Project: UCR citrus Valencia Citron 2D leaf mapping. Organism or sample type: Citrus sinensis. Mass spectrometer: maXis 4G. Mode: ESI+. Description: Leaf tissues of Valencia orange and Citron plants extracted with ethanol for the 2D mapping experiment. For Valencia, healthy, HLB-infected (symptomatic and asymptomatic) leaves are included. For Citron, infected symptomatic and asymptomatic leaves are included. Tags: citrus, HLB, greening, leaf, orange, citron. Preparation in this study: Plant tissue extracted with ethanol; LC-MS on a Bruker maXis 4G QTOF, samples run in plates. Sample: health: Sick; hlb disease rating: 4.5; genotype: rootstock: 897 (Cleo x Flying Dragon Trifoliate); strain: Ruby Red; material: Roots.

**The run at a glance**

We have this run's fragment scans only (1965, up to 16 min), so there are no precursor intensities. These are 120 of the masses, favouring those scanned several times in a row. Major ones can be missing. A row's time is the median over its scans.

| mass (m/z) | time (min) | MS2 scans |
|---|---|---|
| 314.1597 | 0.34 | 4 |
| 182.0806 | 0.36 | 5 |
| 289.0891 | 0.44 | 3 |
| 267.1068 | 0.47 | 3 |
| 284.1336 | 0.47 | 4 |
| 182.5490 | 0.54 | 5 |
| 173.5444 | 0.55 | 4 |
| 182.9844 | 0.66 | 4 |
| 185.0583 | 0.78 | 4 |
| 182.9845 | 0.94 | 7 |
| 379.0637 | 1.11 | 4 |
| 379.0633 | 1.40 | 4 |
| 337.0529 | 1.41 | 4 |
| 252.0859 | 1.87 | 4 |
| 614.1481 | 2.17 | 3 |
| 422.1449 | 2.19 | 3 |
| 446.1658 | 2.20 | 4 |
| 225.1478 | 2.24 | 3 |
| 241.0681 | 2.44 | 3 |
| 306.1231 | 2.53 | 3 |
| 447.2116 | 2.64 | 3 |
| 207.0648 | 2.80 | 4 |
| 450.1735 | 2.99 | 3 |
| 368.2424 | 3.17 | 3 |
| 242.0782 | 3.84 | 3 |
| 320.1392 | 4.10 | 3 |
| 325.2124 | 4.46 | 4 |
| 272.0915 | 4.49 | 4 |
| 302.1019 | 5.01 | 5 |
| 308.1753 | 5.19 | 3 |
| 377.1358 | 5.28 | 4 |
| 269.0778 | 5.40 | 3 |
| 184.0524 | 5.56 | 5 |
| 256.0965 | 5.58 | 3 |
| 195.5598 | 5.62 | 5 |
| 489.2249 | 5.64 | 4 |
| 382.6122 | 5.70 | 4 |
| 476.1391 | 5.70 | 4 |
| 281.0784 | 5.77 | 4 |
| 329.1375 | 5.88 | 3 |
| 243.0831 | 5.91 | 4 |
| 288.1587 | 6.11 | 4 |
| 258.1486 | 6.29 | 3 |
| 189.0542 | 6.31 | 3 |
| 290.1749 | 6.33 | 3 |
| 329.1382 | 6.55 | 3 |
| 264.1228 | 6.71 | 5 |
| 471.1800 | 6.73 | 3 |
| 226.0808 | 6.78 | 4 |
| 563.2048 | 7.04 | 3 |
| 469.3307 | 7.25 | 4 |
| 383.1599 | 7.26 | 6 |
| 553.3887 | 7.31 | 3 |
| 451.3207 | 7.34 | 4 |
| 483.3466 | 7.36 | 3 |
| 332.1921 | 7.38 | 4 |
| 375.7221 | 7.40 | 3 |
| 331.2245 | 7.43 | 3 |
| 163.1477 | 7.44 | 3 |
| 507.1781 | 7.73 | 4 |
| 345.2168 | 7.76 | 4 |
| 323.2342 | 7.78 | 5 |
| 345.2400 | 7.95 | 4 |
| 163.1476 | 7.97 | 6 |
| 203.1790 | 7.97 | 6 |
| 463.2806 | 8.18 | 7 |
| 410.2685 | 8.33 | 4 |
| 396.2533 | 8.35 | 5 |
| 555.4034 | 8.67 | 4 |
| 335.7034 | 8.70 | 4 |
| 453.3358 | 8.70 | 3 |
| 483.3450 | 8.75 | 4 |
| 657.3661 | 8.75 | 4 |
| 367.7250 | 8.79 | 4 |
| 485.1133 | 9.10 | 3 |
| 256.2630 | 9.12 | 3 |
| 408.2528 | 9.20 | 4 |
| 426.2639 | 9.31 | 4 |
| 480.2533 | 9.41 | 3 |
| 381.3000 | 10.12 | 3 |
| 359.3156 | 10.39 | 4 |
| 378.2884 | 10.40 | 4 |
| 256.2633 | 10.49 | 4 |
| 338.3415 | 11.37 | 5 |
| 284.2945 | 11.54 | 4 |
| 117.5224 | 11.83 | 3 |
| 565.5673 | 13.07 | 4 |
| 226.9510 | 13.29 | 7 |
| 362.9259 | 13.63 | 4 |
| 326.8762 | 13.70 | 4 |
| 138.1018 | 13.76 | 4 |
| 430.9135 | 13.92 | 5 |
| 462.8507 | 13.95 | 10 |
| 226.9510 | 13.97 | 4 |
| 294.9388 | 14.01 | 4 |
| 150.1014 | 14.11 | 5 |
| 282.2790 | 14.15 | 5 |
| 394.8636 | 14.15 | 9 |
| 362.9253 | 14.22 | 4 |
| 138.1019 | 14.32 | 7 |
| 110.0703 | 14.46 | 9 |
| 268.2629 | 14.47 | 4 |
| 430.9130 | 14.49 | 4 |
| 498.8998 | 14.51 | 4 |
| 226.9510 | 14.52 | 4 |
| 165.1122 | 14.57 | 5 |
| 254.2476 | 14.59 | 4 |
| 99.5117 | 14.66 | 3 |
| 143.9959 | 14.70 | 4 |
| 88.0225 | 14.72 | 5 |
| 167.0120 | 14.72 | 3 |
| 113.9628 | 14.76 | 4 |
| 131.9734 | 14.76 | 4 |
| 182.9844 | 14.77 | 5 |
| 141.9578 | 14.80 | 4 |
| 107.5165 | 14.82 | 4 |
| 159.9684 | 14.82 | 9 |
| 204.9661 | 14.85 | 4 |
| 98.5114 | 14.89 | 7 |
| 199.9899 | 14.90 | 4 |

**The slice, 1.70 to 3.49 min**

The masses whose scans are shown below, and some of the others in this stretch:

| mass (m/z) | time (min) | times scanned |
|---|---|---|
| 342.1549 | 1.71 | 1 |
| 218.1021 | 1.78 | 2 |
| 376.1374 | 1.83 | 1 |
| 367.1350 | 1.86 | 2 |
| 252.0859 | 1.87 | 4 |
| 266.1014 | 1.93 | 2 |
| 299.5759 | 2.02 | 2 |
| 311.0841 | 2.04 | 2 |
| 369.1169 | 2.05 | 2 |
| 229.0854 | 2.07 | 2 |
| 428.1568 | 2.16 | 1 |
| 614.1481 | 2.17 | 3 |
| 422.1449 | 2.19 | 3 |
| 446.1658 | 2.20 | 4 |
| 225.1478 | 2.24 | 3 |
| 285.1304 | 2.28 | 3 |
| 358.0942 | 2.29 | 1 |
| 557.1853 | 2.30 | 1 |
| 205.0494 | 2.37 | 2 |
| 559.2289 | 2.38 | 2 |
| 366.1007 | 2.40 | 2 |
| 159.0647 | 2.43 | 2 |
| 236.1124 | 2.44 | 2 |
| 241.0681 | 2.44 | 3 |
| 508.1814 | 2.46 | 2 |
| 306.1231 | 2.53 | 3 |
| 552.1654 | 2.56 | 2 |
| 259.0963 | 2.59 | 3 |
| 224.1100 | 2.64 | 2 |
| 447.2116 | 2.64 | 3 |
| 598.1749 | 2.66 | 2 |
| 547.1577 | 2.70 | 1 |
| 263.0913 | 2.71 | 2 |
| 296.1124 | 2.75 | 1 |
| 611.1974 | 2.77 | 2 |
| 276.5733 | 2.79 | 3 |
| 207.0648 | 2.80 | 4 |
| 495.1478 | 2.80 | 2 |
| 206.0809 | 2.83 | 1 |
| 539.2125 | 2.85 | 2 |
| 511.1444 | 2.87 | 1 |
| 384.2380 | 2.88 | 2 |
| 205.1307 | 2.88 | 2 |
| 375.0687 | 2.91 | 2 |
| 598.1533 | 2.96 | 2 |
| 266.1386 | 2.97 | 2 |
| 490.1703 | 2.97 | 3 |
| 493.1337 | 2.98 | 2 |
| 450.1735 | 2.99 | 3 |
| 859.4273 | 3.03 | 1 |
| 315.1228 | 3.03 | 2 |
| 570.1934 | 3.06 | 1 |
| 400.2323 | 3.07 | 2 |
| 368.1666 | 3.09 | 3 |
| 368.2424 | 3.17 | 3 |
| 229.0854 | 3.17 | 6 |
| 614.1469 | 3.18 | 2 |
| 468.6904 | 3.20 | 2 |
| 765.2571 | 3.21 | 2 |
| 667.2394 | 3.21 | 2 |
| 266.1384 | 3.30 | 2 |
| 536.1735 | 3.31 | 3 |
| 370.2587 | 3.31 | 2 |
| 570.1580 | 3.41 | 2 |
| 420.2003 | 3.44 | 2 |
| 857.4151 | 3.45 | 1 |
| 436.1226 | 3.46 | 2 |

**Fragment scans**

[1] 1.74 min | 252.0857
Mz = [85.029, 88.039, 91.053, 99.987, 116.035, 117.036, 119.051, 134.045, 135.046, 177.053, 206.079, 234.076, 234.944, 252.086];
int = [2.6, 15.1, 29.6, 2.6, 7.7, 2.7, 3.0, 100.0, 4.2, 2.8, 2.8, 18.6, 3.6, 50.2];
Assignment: C12H13NO5, [M+H]+: Phenylacetylaspartic acid or an isomer (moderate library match). O=C(O)CC(NC(=O)Cc1ccccc1)C(=O)O. Compound class: Organic acids and derivatives > Carboxylic acids and derivatives.
Peak assignments: m/z 252.086 C12H14NO5+ precursor | m/z 234.076 C12H12NO4+ | m/z 206.079 C11H12NO3+ | m/z 134.045 C4H8NO4+ | m/z 116.035 C4H6NO3+ | m/z 91.053 C7H7+ | m/z 88.039 C3H6NO2+

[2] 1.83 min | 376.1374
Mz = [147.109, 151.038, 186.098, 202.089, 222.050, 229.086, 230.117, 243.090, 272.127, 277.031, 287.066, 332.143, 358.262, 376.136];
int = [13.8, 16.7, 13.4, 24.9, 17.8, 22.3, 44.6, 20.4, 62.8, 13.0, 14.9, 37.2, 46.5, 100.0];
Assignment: Formula: undetermined. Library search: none.

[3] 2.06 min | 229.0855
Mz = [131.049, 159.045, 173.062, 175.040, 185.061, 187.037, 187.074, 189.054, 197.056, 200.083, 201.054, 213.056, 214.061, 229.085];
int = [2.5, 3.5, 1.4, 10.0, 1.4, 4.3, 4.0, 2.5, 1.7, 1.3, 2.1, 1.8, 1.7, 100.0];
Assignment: Composition C14H13O3+; not identified further. (p = 1.00). Class: Coumarins and derivatives.
Peak assignments: m/z 229.085 C14H13O3+ precursor | m/z 213.056 C13H9O3+ | m/z 201.054 C12H9O3+ | m/z 189.054 C11H9O3+ | m/z 187.074 C12H11O2+ | m/z 187.037 C11H7O3+ | m/z 185.061 C12H9O2+ | m/z 175.040 C10H7O3+ | m/z 159.045 C10H7O2+ | m/z 131.049 C9H7O+

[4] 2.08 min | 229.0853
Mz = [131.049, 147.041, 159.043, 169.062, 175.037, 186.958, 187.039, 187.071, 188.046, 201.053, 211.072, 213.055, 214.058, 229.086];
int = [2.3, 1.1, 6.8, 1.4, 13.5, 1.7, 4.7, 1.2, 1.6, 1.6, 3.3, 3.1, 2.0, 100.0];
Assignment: C14H13O3+; most likely C14H12O3 as [M+H]+. No structure assigned. (p = 0.93).
Peak assignments: m/z 229.086 C14H13O3+ precursor | m/z 213.055 C13H9O3+ | m/z 201.053 C12H9O3+ | m/z 187.039 C11H7O3+ | m/z 175.037 C10H7O3+ | m/z 159.043 C10H7O2+ | m/z 131.049 C9H7O+
Chance of each structure for C14H12O3 [M+H]+: 0.19 Seselin, CC1(C)C=Cc2c(ccc3ccc(=O)oc23)O1 | 0.11 Xanthyletin, CC1(C)C=Cc2cc3ccc(=O)oc3cc2O1 | 0.70 other

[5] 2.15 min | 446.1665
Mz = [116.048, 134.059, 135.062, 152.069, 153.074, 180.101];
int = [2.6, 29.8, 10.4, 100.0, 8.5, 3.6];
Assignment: C19H28NO11+; most likely C19H27NO11 as [M+H]+. No structure assigned. (p = 0.96).
Peak assignments: m/z 152.069 C8H10NO2+ | m/z 134.059 C8H8NO+
Chance of each structure for C19H27NO11 [M+H]+: 0.07 Lucuminamide, NC(=O)C(OC1OC(COC2OCC(O)C(O)C2O)C(O)C(O)C1O)c1ccccc1 | 0.05 CNc1ccccc1C(=O)OC1OC(COC2OCC(O)C(O)C2O)C(O)C(O)C1O (in silico) | 0.03 CNc1ccccc1C(=O)OC1OC(COC2OCC(O)(CO)C2O)C(O)C(O)C1O (in silico) | 0.85 other

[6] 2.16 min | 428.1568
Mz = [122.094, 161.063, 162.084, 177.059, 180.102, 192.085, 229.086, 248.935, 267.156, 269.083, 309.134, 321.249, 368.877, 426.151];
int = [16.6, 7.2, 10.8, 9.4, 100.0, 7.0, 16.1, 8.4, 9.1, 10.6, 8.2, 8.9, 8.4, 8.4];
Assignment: Ion formula probably C19H26NO10+. Another ion of the same compound would help confirm this. (p = 0.74).
Peak assignments: m/z 309.134 C16H21O6+ | m/z 229.086 C14H13O3+ | m/z 192.085 C7H14NO5+ | m/z 180.102 C10H14NO2+

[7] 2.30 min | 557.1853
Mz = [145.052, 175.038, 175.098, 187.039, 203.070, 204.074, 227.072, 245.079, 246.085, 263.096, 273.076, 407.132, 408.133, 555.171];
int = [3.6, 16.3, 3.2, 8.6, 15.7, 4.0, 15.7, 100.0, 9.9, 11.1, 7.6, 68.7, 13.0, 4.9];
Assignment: C25H33O14+; most likely C25H32O14 as [M+H]+. No structure assigned. (p = 0.97). Class: Coumarins and derivatives.
Peak assignments: m/z 407.132 C20H23O9+ | m/z 273.076 C15H13O5+ | m/z 245.079 C14H13O4+ | m/z 227.072 C14H11O3+ | m/z 203.070 C12H11O3+ | m/z 187.039 C11H7O3+ | m/z 175.038 C10H7O3+
Chance of each structure for C25H32O14 [M+H]+: 0.09 CC1(C)Oc2ccc3ccc(=O)oc3c2C(OC2OCC(O)C(O)C2O)C1OC1OC(CO)C(O)C(O)C1O (in silico) | 0.07 CC1(C)Oc2ccc3ccc(=O)oc3c2C(O)C1OC1OC(COC2OCC(O)(CO)C2O)C(O)C(O)C1O | 0.05 CC(C)(OC1OC(COC2OCC(O)(CO)C2O)C(O)C(O)C1O)C1Oc2ccc3ccc(=O)oc3c2C1O | 0.79 other

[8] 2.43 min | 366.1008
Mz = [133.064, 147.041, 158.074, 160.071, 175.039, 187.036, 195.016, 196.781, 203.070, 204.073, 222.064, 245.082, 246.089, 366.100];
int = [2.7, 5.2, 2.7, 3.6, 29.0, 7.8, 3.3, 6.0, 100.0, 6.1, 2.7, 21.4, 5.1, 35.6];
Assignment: Composition C17H20NO6S+; not identified further. (p = 0.98). Class: Coumarins and derivatives.
Peak assignments: m/z 366.100 C17H20NO6S+ precursor | m/z 203.070 C12H11O3+ | m/z 175.039 C10H7O3+

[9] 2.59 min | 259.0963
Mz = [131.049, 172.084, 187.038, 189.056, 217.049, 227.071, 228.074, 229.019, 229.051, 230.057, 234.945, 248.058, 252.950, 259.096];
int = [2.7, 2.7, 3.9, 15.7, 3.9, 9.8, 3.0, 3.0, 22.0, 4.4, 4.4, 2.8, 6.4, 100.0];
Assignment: Composition C15H15O4+; not identified further. (p = 0.98).
Peak assignments: m/z 259.096 C15H15O4+ precursor | m/z 229.051 C13H9O4+ | m/z 227.071 C14H11O3+ | m/z 217.049 C12H9O4+ | m/z 189.056 C11H9O3+ | m/z 187.038 C11H7O3+ | m/z 131.049 C9H7O+
Chance of each structure for C15H14O4 [M+H]+: 0.19 5-Methoxyseselin, COc1cc2c(c3oc(=O)ccc13)C=CC(C)(C)O2 | 0.08 Xanthoxyletin, COc1c2c(cc3oc(=O)ccc13)OC(C)(C)C=C2 | 0.04 5-hydroxy-2,2,8-trimethylpyrano[2,3-f]chromen-10-one, Cc1cc(=O)c2c3c(c(O)cc2o1)C=CC(C)(C)O3 | 0.69 other

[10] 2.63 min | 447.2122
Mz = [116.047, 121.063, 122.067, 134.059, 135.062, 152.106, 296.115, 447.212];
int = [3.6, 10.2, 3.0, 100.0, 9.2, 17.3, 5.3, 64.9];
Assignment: C23H31N2O7+; most likely C23H30N2O7 as [M+H]+. No structure assigned. (p = 0.99). Class: Benzene and substituted derivatives.
Peak assignments: m/z 447.212 C23H31N2O7+ precursor | m/z 152.106 C9H14NO+ | m/z 134.059 C8H8NO+
Chance of each structure for C23H30N2O7 [M+H]+: 0.18 CNCCc1ccc(OC2OC(COC(=O)c3ccccc3NC)C(O)C(O)C2O)cc1 (in silico) | 0.82 other

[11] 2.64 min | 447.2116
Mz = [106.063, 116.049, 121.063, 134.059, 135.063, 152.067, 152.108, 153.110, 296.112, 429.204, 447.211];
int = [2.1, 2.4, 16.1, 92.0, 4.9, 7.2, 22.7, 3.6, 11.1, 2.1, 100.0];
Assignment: C23H31N2O7+; most likely C23H30N2O7 as [M+H]+. No structure assigned. (p = 0.97). Class: Benzene and substituted derivatives.
Peak assignments: m/z 447.211 C23H31N2O7+ precursor | m/z 296.112 C14H18NO6+ | m/z 152.108 C9H14NO+ | m/z 134.059 C8H8NO+ | m/z 121.063 C8H9O+
Chance of each structure for C23H30N2O7 [M+H]+: 0.18 CNCCc1ccc(OC2OC(COC(=O)c3ccccc3NC)C(O)C(O)C2O)cc1 (in silico) | 0.82 other

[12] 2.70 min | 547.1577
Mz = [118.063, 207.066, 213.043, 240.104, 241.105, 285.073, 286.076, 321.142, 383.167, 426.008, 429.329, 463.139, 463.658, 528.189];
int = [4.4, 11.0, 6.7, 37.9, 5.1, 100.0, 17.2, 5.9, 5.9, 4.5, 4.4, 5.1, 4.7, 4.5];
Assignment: C28H28NaO10+; most likely C14H14O5 as [2M+Na]+. No structure assigned. (p = 0.93). Class: Coumarins and derivatives. Another ion of the same compound would help confirm this.
Peak assignments: m/z 383.167 C26H23O3+ | m/z 207.066 C11H11O4+

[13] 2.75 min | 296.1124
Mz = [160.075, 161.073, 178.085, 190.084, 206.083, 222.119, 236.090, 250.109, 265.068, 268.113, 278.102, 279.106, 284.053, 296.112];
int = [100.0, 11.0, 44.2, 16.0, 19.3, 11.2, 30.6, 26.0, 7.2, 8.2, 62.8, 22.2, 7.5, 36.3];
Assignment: C14H18NO6+; most likely C14H17NO6 as [M+H]+. No structure assigned. (p = 0.94).
Peak assignments: m/z 296.112 C14H18NO6+ precursor | m/z 278.102 C14H16NO5+ | m/z 250.109 C13H16NO4+ | m/z 236.090 C12H14NO4+ | m/z 178.085 C10H12NO2+ | m/z 160.075 C10H10NO+
Chance of each structure for C14H17NO6 [M+H]+: 0.24 Metalaxyl-M-TP CGA108906, COCC(=O)N(c1c(C)cccc1C(=O)O)C(C)C(=O)O | 0.76 other

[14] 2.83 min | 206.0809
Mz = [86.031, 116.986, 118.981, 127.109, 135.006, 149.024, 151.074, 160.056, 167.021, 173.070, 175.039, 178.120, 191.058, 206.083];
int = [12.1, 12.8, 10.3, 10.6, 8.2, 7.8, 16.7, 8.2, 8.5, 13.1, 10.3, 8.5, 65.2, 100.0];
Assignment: Ion formula probably C11H12NO3+.

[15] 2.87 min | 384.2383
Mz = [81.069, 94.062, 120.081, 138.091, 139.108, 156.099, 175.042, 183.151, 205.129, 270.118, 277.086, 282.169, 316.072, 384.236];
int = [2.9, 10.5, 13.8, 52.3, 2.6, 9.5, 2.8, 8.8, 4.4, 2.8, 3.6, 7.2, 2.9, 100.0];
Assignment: C20H34NO6+; most likely C20H33NO6 as [M+H]+. No structure assigned. (p = 0.92).
Peak assignments: m/z 384.236 C20H34NO6+ precursor | m/z 282.169 C15H24NO4+ | m/z 138.091 C8H12NO+ | m/z 120.081 C8H10N+ | m/z 81.069 C6H9+

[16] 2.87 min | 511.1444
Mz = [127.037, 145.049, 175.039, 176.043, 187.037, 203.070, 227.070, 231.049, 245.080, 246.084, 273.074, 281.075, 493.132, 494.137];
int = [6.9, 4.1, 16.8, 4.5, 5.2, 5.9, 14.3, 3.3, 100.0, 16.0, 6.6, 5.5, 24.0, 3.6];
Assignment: C23H27O13+; most likely C23H26O13 as [M+H]+. No structure assigned. (p = 0.94). Class: Coumarins and derivatives.
Peak assignments: m/z 493.132 C23H25O12+ | m/z 273.074 C15H13O5+ | m/z 245.080 C14H13O4+ | m/z 227.070 C14H11O3+ | m/z 203.070 C12H11O3+ | m/z 187.037 C11H7O3+ | m/z 175.039 C10H7O3+ | m/z 145.049 C6H9O4+
Chance of each structure for C23H26O13 [M+H]+: 0.14 CC1(C)Oc2ccc3ccc(=O)oc3c2C(O)C1OC1OC(COC(=O)CC(=O)O)C(O)C(O)C1O (in silico) | 0.86 other

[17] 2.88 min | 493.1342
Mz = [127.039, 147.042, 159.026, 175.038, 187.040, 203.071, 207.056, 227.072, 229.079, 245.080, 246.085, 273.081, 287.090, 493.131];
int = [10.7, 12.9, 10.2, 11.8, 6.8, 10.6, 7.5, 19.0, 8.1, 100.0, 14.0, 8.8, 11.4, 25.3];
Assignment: Composition C23H25O12+; not identified further. (p = 0.99). Class: Coumarins and derivatives.
Peak assignments: m/z 493.131 C23H25O12+ precursor | m/z 287.090 C16H15O5+ | m/z 273.081 C8H17O10+ | m/z 245.080 C14H13O4+ | m/z 227.072 C14H11O3+ | m/z 203.071 C12H11O3+ | m/z 187.040 C11H7O3+ | m/z 175.038 C10H7O3+ | m/z 127.039 C6H7O3+

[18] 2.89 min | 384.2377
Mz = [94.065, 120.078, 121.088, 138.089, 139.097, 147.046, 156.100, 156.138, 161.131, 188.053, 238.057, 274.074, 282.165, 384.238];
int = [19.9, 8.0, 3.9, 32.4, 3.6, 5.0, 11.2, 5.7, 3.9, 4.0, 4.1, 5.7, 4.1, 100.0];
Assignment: C20H34NO6+; most likely C20H33NO6 as [M+H]+. No structure assigned.

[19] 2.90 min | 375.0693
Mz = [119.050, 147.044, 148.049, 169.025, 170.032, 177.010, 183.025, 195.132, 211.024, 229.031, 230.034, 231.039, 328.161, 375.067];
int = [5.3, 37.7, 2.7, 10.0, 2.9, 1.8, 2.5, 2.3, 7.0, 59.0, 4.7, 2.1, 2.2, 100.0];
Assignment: C16H16NaO9+; most likely C16H16O9 as [M+Na]+. No structure assigned. (p = 0.96).
Peak assignments: m/z 375.067 C16H16NaO9+ precursor | m/z 229.031 C7H10NaO7+ | m/z 211.024 C9H7O6+ | m/z 183.025 C6H8NaO5+ | m/z 169.025 C9H6NaO2+ | m/z 147.044 C9H7O2+ | m/z 119.050 C8H7O+
Chance of each structure for C16H16O9 [M+Na]+: 0.10 COC(=O)C(CC(=O)O)C(OC(=O)C=Cc1ccc(O)cc1)C(=O)O (in silico) | 0.09 COC(=O)CC(C(=O)O)C(OC(=O)C=Cc1ccc(O)cc1)C(=O)O | 0.81 other

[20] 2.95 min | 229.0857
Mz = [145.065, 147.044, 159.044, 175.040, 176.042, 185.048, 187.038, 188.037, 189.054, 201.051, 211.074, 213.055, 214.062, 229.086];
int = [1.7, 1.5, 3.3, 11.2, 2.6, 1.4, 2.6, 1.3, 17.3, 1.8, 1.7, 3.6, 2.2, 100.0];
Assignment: Composition C14H13O3+; not identified further. (p = 1.00). Class: Coumarins and derivatives.
Peak assignments: m/z 229.086 C14H13O3+ precursor | m/z 213.055 C13H9O3+ | m/z 211.074 C14H11O2+ | m/z 189.054 C11H9O3+ | m/z 187.038 C11H7O3+ | m/z 175.040 C10H7O3+ | m/z 159.044 C10H7O2+ | m/z 147.044 C9H7O2+ | m/z 145.065 C10H9O+

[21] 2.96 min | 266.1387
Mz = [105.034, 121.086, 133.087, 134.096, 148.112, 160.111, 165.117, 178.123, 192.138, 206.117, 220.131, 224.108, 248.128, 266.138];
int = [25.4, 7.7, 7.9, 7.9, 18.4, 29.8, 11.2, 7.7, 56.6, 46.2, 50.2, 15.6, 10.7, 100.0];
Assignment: Composition C14H20NO4+; not identified further. (p = 1.00). Class: Carboxylic acids and derivatives.
Peak assignments: m/z 266.138 C14H20NO4+ precursor | m/z 248.128 C14H18NO3+ | m/z 206.117 C12H16NO2+ | m/z 192.138 C12H18NO+ | m/z 178.123 C11H16NO+ | m/z 160.111 C11H14N+ | m/z 148.112 C10H14N+ | m/z 134.096 C9H12N+ | m/z 121.086 C5H13O3+ | m/z 105.034 C7H5O+

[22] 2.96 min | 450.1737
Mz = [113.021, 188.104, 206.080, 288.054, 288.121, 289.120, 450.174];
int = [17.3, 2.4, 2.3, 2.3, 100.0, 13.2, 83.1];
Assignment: C20H29NNaO9+; most likely C20H29NO9 as [M+Na]+. No structure assigned. (p = 0.96).
Peak assignments: m/z 450.174 C20H29NNaO9+ precursor | m/z 288.121 C14H19NNaO4+ | m/z 113.021 C3H6NaO3+

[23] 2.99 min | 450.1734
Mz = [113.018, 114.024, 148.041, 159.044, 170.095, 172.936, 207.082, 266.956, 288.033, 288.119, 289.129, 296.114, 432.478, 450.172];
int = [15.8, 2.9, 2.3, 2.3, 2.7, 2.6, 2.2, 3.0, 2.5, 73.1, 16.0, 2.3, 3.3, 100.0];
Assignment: C20H29NNaO9+; most likely C20H29NO9 as [M+Na]+. No structure assigned. (p = 0.91).
Peak assignments: m/z 450.172 C20H29NNaO9+ precursor | m/z 289.129 C13H21O7+ | m/z 288.119 C14H19NNaO4+

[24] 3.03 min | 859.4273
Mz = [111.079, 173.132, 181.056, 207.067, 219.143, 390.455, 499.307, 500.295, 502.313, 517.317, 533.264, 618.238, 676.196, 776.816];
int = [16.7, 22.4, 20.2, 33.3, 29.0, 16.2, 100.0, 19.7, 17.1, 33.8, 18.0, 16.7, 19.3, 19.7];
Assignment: Ion formula probably C42H67O18+. A better scan would help confirm this. Some main peaks are unassigned, so the spectrum may be mixed.

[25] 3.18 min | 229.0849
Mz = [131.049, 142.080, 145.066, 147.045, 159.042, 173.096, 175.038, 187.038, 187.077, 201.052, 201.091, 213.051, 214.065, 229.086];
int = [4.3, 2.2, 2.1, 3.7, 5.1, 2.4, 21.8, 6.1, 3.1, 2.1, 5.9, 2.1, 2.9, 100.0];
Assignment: C14H13O3+; most likely C14H12O3 as [M+H]+. No structure assigned. (p = 0.93).
Peak assignments: m/z 229.086 C14H13O3+ precursor | m/z 201.091 C13H13O2+ | m/z 187.038 C11H7O3+ | m/z 175.038 C10H7O3+ | m/z 173.096 C12H13O+ | m/z 147.045 C9H7O2+ | m/z 131.049 C9H7O+
Chance of each structure for C14H12O3 [M+H]+: 0.19 Seselin, CC1(C)C=Cc2c(ccc3ccc(=O)oc23)O1 | 0.11 Xanthyletin, CC1(C)C=Cc2cc3ccc(=O)oc3cc2O1 | 0.70 other

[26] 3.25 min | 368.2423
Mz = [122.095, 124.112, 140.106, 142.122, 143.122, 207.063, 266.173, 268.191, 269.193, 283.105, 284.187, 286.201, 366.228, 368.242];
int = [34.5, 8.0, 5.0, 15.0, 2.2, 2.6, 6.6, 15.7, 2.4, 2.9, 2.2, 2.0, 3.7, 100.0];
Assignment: C20H34NO5+; most likely C20H33NO5 as [M+H]+. No structure assigned. (p = 0.79).
Peak assignments: m/z 368.242 C20H34NO5+ precursor | m/z 286.201 C15H28NO4+ | m/z 284.187 C15H26NO4+ | m/z 268.191 C15H26NO3+ | m/z 266.173 C15H24NO3+ | m/z 142.122 C8H16NO+ | m/z 140.106 C8H14NO+ | m/z 124.112 C8H14N+ | m/z 122.095 C8H12N+
Chance of each structure for C20H33NO5 [M+H]+: 0.12 CC=C(C)C(=O)OC(C)C(O)(C(=O)OCC1CCN2CCCC12)C(C)C | 0.11 CC(C)CC(=O)OC(C)C(O)(C(=O)OCC1=CCN2CCCC12)C(C)C (in silico) | 0.77 other

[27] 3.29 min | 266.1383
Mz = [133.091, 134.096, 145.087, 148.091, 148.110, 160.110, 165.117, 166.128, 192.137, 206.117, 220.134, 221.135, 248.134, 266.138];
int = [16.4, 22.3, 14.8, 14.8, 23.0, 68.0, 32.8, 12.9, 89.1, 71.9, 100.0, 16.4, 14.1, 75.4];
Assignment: Composition C14H20NO4+; not identified further. (p = 1.00). Class: Carboxylic acids and derivatives.
Peak assignments: m/z 266.138 C14H20NO4+ precursor | m/z 220.134 C13H18NO2+ | m/z 206.117 C12H16NO2+ | m/z 192.137 C12H18NO+ | m/z 160.110 C11H14N+ | m/z 145.087 C7H13O3+ | m/z 134.096 C9H12N+

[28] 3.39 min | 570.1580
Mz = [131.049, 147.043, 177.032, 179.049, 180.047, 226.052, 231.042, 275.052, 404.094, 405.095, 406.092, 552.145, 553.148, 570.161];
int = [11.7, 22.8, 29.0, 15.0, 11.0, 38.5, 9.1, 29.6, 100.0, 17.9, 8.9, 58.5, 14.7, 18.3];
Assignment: Formula only (level 4): C22H22F3N7O8, [M+H]+.
Peak assignments: m/z 570.161 C22H23F3N7O8+ precursor | m/z 552.145 C22H21F3N7O7+

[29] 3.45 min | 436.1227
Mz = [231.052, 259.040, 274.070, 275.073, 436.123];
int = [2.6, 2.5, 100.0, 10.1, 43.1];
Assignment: C20H22NO10+; most likely C20H21NO10 as [M+H]+. No structure assigned. (p = 0.92).
Peak assignments: m/z 436.123 C20H22NO10+ precursor | m/z 274.070 C14H12NO5+

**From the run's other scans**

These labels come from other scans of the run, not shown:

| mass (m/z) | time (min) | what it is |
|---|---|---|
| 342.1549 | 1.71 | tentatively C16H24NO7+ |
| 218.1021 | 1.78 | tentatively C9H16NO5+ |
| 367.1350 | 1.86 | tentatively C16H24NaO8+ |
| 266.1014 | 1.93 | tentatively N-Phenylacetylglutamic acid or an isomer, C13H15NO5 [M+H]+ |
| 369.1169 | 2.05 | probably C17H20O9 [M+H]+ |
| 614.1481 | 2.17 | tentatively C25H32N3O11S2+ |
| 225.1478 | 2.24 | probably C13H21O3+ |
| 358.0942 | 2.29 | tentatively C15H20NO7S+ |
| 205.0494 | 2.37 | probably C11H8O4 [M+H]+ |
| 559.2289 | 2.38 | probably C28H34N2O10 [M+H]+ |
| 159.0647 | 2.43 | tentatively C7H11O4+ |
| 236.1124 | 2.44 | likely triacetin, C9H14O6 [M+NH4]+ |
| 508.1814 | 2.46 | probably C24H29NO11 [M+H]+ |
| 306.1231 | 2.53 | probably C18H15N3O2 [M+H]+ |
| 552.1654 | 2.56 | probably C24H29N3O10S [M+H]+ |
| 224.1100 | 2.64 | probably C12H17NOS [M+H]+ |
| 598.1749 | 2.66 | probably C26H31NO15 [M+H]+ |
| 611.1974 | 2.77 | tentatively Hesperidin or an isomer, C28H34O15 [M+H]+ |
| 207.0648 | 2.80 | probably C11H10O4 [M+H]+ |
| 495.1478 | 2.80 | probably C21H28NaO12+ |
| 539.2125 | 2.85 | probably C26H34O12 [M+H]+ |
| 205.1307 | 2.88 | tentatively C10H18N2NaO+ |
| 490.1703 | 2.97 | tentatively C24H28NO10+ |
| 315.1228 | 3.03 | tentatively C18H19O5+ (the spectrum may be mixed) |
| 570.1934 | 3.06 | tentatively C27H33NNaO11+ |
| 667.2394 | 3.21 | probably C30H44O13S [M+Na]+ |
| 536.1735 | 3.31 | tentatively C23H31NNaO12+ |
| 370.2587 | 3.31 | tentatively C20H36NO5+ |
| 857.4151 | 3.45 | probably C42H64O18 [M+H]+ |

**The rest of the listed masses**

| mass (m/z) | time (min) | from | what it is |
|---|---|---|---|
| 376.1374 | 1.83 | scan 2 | unknown |
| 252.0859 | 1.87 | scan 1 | tentatively Phenylacetylaspartic acid or an isomer, C12H13NO5 [M+H]+ |
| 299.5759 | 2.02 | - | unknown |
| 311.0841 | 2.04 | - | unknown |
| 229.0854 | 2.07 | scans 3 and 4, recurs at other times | probably C14H12O3 [M+H]+ (perhaps background, or a peak's tail) |
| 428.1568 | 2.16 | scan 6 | tentatively C19H26NO10+ |
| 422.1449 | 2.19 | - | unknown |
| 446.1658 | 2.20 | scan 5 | probably C19H27NO11 [M+H]+ |
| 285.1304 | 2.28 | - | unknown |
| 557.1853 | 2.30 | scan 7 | probably C25H32O14 [M+H]+ |
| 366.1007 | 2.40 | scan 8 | C17H20NO6S+ |
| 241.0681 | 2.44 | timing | probably [M+Na]+ of the molecule that gives 236.1124 (likely triacetin) |
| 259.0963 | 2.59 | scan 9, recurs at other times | C15H15O4+ (perhaps background, or a peak's tail) |
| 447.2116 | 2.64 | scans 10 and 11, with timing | probably C23H30N2O7 [M+H]+, though it may just be [2M+H]+ of the molecule that gives 224.1100 (C12H17NOS) |
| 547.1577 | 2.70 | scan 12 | probably C14H14O5 [2M+Na]+ |
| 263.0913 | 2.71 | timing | probably [M+H]+ of the molecule that gives 547.1577 (C14H14O5) |
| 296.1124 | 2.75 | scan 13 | probably C14H17NO6 [M+H]+ |
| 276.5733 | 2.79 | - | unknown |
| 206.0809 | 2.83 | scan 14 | tentatively C11H12NO3+ |
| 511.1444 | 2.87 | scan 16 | probably C23H26O13 [M+H]+ |
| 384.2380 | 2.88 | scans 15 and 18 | probably C20H33NO6 [M+H]+ |
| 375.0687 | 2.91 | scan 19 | probably C16H16O9 [M+Na]+ |
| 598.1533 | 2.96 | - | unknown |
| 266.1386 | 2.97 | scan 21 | C14H20NO4+ |
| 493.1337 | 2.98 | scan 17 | C23H25O12+ |
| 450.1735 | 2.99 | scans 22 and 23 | probably C20H29NO9 [M+Na]+ |
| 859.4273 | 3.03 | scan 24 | tentatively C42H67O18+ (the spectrum may be mixed) |
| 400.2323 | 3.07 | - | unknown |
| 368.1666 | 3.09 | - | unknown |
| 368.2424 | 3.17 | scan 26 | probably C20H33NO5 [M+H]+ |
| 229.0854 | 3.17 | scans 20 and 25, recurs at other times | probably C14H12O3 [M+H]+ (perhaps background, or a peak's tail) |
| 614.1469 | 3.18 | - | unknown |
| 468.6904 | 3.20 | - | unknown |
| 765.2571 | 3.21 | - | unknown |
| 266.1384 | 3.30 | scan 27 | C14H20NO4+ |
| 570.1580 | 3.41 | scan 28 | probably C22H22F3N7O8 [M+H]+ |
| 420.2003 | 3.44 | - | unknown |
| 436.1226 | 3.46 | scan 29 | probably C20H21NO10 [M+H]+ |

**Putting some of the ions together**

- At 2.44 min, 2 masses probably come from one molecule, likely triacetin (C9H14O6): 236.1124 [M+NH4]+ and 241.0681 [M+Na]+.
- At 2.70 min, 2 masses probably come from one molecule, C14H14O5: 547.1577 [2M+Na]+ and 263.0913 [M+H]+.